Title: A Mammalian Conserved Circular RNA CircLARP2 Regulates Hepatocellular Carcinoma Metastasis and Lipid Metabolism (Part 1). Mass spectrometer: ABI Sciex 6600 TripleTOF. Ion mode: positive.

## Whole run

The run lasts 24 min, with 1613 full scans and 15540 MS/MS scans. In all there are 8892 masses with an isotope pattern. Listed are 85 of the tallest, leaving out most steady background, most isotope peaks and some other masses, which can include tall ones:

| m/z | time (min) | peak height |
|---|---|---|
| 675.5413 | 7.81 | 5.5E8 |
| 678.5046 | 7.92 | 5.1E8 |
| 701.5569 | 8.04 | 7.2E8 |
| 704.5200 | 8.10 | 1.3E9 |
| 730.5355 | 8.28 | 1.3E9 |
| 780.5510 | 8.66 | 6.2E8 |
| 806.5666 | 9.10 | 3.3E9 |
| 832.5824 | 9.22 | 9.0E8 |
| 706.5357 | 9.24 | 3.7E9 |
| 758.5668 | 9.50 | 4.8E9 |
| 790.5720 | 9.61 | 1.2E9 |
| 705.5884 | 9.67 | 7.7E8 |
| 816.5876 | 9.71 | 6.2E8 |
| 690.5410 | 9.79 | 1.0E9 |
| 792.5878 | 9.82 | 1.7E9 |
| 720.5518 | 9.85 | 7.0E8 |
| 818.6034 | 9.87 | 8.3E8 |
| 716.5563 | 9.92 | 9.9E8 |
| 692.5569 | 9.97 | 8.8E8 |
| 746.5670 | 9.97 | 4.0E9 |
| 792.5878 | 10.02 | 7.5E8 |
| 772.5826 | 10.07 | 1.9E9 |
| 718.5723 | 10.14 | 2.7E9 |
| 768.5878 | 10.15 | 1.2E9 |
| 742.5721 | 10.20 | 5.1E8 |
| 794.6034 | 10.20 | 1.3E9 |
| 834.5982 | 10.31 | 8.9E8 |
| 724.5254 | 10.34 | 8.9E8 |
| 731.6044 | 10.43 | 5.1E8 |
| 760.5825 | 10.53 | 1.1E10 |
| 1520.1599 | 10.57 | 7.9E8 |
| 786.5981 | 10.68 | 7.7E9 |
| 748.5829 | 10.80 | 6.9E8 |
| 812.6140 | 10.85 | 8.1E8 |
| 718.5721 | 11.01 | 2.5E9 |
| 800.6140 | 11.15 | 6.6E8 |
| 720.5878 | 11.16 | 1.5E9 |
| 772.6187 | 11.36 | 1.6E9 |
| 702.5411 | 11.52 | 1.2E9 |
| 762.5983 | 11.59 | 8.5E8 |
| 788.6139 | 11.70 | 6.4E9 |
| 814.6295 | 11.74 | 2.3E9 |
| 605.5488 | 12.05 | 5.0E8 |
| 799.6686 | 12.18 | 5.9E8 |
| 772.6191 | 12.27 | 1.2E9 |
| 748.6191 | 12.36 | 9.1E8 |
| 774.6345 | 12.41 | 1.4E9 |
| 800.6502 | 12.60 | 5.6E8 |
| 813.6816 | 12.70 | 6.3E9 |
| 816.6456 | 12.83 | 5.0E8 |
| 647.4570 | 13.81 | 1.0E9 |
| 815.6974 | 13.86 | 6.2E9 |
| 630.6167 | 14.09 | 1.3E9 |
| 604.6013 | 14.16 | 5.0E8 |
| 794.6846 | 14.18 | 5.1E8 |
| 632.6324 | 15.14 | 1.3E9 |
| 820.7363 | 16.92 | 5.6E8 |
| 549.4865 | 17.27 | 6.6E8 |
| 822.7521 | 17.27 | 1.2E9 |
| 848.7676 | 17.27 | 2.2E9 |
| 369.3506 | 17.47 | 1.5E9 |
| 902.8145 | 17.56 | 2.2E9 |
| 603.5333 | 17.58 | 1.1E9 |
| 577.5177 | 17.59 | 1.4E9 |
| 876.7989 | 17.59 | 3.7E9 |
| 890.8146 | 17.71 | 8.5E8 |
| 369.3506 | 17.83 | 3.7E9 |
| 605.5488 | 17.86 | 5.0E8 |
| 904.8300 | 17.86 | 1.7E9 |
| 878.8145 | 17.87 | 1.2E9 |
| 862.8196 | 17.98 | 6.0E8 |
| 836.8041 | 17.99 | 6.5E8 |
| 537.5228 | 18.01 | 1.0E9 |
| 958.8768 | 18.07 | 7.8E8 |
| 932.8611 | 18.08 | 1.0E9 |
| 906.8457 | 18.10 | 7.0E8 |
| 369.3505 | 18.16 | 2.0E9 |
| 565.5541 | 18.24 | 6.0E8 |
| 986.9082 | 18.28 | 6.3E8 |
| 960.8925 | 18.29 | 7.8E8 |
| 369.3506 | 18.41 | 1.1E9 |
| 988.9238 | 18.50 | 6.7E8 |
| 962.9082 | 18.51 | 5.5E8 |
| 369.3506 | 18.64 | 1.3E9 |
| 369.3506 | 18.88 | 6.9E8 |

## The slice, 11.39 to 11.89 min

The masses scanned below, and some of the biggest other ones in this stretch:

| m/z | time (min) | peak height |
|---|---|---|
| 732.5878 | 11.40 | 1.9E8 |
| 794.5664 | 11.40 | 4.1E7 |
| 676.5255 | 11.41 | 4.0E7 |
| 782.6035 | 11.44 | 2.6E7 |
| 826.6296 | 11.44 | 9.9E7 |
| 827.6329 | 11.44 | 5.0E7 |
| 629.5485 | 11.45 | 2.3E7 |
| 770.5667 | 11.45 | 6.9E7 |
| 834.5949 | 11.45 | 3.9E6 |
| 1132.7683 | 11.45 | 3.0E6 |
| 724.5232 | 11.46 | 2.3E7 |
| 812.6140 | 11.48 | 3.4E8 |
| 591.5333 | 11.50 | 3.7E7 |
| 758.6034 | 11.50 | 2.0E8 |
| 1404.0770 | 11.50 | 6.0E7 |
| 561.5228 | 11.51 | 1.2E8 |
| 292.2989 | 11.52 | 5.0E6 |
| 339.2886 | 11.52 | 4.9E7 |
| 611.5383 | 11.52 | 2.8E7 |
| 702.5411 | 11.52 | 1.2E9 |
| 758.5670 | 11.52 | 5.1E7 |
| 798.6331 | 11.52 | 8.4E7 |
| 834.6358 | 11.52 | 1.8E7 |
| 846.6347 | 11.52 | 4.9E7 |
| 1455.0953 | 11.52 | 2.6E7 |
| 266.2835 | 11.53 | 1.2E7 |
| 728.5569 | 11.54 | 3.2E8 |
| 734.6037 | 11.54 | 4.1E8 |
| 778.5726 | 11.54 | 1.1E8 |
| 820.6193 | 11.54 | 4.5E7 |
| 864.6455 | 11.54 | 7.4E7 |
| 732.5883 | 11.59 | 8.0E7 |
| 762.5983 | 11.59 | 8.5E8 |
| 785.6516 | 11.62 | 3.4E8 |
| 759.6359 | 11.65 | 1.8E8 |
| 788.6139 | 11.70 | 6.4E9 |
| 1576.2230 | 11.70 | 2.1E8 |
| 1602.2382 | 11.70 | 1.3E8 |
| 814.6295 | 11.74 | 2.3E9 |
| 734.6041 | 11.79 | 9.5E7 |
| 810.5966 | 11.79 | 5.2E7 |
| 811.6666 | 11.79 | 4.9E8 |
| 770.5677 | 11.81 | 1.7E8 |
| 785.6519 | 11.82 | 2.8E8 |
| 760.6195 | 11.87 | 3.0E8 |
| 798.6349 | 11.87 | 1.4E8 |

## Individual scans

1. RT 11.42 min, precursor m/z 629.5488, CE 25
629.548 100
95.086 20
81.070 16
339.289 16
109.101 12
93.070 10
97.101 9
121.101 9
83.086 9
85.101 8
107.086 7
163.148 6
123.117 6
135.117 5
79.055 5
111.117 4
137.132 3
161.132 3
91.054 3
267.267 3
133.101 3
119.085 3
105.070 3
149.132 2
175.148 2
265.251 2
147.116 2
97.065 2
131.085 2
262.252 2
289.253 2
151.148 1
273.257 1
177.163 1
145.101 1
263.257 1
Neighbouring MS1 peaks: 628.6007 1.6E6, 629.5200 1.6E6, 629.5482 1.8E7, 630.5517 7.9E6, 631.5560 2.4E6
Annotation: Composition C41H73O4+; not identified further. Likely class: Glycerolipids.

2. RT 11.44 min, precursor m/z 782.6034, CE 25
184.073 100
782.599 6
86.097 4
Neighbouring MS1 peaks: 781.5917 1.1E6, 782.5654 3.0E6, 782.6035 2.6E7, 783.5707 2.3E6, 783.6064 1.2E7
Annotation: Composition C45H85NO7P+; not identified further.

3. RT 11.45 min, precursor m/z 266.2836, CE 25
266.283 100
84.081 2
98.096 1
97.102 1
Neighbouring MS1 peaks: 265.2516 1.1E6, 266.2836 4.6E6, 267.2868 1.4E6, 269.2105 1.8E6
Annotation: Composition C18H36N+; not identified further.
Ranked candidates:
C=CC[N+]1(CCC(C)CCCC(C)C)CCCCC1 as [M]+, p=0.07
Stearonitrile, CCCCCCCCCCCCCCCCCC#N as [M+H]+, p=0.06
other, p=0.87

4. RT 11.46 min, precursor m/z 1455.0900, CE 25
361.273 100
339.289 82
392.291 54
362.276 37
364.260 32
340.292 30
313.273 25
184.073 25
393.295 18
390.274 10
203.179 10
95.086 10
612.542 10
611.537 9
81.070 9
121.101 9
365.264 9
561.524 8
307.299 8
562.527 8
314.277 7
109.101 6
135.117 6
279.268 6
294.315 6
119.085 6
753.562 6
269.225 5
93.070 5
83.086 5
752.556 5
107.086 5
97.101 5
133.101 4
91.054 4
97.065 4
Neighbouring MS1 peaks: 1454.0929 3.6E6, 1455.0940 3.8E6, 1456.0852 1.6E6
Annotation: By mass alone: 135.117 C10H15+, 121.101 C9H13+, 109.101 C8H13+, 95.086 C7H11+, 81.070 C6H9+. Formula: undetermined. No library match.

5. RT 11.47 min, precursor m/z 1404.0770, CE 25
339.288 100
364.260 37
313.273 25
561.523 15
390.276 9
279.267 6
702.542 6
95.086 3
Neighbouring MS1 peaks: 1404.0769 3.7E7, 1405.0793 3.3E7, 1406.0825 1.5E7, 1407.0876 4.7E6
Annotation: [2M+H]+ of PE O-34:2, C39H76NO7P. This ion alone may not settle the call.

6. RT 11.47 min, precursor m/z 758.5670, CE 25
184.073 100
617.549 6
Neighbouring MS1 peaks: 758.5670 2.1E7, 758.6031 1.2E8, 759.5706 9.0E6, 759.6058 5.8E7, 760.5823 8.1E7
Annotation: Composition C42H81NO8P+; not identified further. Likely class: Glycerophospholipids.

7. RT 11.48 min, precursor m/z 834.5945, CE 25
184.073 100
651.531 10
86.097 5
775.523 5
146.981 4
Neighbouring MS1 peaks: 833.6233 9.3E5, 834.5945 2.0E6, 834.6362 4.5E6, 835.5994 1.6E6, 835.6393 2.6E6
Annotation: [M+H]+ of PC 40:6, C48H84NO8P.

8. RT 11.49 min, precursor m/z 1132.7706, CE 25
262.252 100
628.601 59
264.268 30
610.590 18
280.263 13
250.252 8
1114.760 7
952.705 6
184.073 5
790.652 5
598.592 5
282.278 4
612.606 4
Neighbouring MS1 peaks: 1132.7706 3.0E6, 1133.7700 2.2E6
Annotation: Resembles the [M+H]+ spectrum of Hex2Cer 42:3;O2 (m/z 970.7189); the precursor differs by +C6H10O5. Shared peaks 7, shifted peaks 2. Likely C60H109NO18, observed as [M+H]+. The scaffold is a hypothesis.

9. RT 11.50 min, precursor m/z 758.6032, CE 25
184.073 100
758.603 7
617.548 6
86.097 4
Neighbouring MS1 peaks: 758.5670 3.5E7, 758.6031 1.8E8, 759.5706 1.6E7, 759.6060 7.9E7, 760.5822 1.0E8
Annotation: Ion C43H85NO7P+, likely [M+H]+ of C43H84NO7P; structure open. Likely class: Glycerophospholipids.

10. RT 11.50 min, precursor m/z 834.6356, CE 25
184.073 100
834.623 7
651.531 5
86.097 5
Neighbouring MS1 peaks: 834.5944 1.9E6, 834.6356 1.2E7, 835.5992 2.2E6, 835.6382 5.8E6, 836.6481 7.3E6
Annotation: Composition C49H89NO7P+; not identified further.

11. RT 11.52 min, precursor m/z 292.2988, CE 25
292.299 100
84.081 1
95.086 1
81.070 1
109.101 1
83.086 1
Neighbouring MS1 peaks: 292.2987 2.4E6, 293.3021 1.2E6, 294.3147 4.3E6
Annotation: Composition C20H38N+; not identified further.

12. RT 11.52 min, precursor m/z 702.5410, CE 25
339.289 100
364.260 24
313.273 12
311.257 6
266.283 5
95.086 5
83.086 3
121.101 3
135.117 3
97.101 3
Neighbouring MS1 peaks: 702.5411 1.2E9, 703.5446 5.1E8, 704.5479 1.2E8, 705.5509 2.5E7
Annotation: Elutes with scan 5, and the two masses fit one molecule, C39H76NO7P, as [2M+H]+ there and [M+H]+ here. The ion is then C39H77NO7P+.

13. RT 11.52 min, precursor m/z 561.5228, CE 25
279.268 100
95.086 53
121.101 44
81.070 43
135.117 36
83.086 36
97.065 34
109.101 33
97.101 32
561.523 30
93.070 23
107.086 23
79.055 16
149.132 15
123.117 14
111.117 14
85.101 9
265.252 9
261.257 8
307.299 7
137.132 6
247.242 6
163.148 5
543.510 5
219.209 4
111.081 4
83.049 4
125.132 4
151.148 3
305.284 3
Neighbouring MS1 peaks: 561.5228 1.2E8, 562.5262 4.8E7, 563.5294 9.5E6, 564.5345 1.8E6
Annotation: Best ion formula, uncertain: C37H69O3+.

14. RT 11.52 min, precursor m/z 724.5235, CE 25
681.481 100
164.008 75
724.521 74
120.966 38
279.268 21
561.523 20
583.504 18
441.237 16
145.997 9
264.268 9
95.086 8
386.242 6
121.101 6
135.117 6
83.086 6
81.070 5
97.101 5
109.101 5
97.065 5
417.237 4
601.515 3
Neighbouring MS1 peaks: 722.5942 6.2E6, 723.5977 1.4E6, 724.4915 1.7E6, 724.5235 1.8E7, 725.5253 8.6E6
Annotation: Composition C39H76NNaO7P+; not identified further. Likely class: Glycerophospholipids.

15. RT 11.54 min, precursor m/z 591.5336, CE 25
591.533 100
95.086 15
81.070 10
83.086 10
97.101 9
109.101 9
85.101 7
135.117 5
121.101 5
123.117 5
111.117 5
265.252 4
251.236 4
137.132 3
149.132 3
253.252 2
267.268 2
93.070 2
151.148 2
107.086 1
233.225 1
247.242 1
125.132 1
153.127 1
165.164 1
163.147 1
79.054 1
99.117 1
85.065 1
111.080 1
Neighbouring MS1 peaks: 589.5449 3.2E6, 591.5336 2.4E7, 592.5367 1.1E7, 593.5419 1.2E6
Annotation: Composition C38H71O4+; not identified further. Likely class: Glycerolipids.

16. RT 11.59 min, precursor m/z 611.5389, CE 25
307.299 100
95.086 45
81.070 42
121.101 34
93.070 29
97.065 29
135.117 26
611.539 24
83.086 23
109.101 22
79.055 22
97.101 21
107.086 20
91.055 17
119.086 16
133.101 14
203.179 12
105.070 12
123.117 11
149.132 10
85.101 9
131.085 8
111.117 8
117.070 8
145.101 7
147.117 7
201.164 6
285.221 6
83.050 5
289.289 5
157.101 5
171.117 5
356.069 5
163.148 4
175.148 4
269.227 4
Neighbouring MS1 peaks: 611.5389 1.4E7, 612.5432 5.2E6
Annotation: Best ion formula, uncertain: C41H71O3+.

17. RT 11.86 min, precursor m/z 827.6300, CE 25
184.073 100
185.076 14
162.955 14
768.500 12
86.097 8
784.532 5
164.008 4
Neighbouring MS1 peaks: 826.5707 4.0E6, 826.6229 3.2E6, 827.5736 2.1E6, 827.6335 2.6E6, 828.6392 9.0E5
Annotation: Best ion formula, uncertain: C47H89NO8P+.

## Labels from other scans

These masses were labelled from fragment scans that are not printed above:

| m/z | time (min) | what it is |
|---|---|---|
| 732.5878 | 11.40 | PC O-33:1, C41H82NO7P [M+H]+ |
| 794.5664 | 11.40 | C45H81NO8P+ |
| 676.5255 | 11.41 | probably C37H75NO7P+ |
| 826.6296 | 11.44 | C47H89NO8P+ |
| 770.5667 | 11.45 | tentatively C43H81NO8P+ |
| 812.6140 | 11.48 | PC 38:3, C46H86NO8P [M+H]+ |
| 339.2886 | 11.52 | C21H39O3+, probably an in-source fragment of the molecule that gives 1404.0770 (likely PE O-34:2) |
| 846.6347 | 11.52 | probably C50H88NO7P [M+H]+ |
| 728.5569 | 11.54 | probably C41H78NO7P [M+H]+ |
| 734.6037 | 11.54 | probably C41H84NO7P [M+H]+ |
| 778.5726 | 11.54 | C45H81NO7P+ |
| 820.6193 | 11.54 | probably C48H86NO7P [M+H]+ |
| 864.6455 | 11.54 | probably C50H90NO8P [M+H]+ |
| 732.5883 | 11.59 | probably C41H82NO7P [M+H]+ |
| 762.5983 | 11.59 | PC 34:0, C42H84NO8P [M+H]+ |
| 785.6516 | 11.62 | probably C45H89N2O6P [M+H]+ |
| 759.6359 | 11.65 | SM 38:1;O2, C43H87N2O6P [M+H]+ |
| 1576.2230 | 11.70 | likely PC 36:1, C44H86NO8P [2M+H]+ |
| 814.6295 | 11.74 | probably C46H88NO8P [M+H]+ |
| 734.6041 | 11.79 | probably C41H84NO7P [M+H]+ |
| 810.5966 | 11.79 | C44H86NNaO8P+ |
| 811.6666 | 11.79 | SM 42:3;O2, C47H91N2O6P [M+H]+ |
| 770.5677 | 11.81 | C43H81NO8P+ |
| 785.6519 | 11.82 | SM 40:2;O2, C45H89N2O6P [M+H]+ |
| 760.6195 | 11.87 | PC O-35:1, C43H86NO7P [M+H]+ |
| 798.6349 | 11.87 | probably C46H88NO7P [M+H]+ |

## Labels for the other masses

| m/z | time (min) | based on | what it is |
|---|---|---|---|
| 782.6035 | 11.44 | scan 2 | C45H85NO7P+ |
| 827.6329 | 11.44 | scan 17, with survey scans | probably an isotope peak of 826.6296 |
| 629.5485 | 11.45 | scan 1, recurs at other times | C41H73O4+ (perhaps background, or a peak's tail) |
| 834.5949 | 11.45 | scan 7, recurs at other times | PC 40:6, C48H84NO8P [M+H]+ (perhaps background, or a peak's tail) |
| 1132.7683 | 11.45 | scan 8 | probably C60H109NO18 [M+H]+ |
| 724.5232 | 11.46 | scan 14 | C39H76NNaO7P+ |
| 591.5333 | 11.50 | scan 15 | C38H71O4+ |
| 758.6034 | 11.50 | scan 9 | probably C43H84NO7P [M+H]+ |
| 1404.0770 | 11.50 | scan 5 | likely PE O-34:2, C39H76NO7P [2M+H]+ |
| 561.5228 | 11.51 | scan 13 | tentatively C37H69O3+ |
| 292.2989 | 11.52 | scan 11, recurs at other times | C20H38N+ (perhaps background, or a peak's tail) |
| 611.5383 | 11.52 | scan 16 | tentatively C41H71O3+ |
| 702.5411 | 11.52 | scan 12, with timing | probably [M+H]+ of the molecule that gives 1404.0770 (likely PE O-34:2) |
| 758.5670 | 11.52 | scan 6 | C42H81NO8P+ |
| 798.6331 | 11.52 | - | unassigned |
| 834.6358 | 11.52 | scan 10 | C49H89NO7P+ |
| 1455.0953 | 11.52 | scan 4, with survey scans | probably an isotope peak of 1454.0917 |
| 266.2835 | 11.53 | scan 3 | C18H36N+ |
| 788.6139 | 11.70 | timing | probably [M+H]+ of the molecule that gives 1576.2230 (likely PC 36:1) |
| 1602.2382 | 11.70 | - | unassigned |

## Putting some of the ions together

- At 11.50 min, 3 masses probably come from one molecule, likely PE O-34:2 (C39H76NO7P): 1404.0770 [2M+H]+, 702.5411 [M+H]+ and 339.2886 fragment.
- At 11.70 min, 2 masses probably come from one molecule, likely PC 36:1 (C44H86NO8P): 1576.2230 [2M+H]+ and 788.6139 [M+H]+.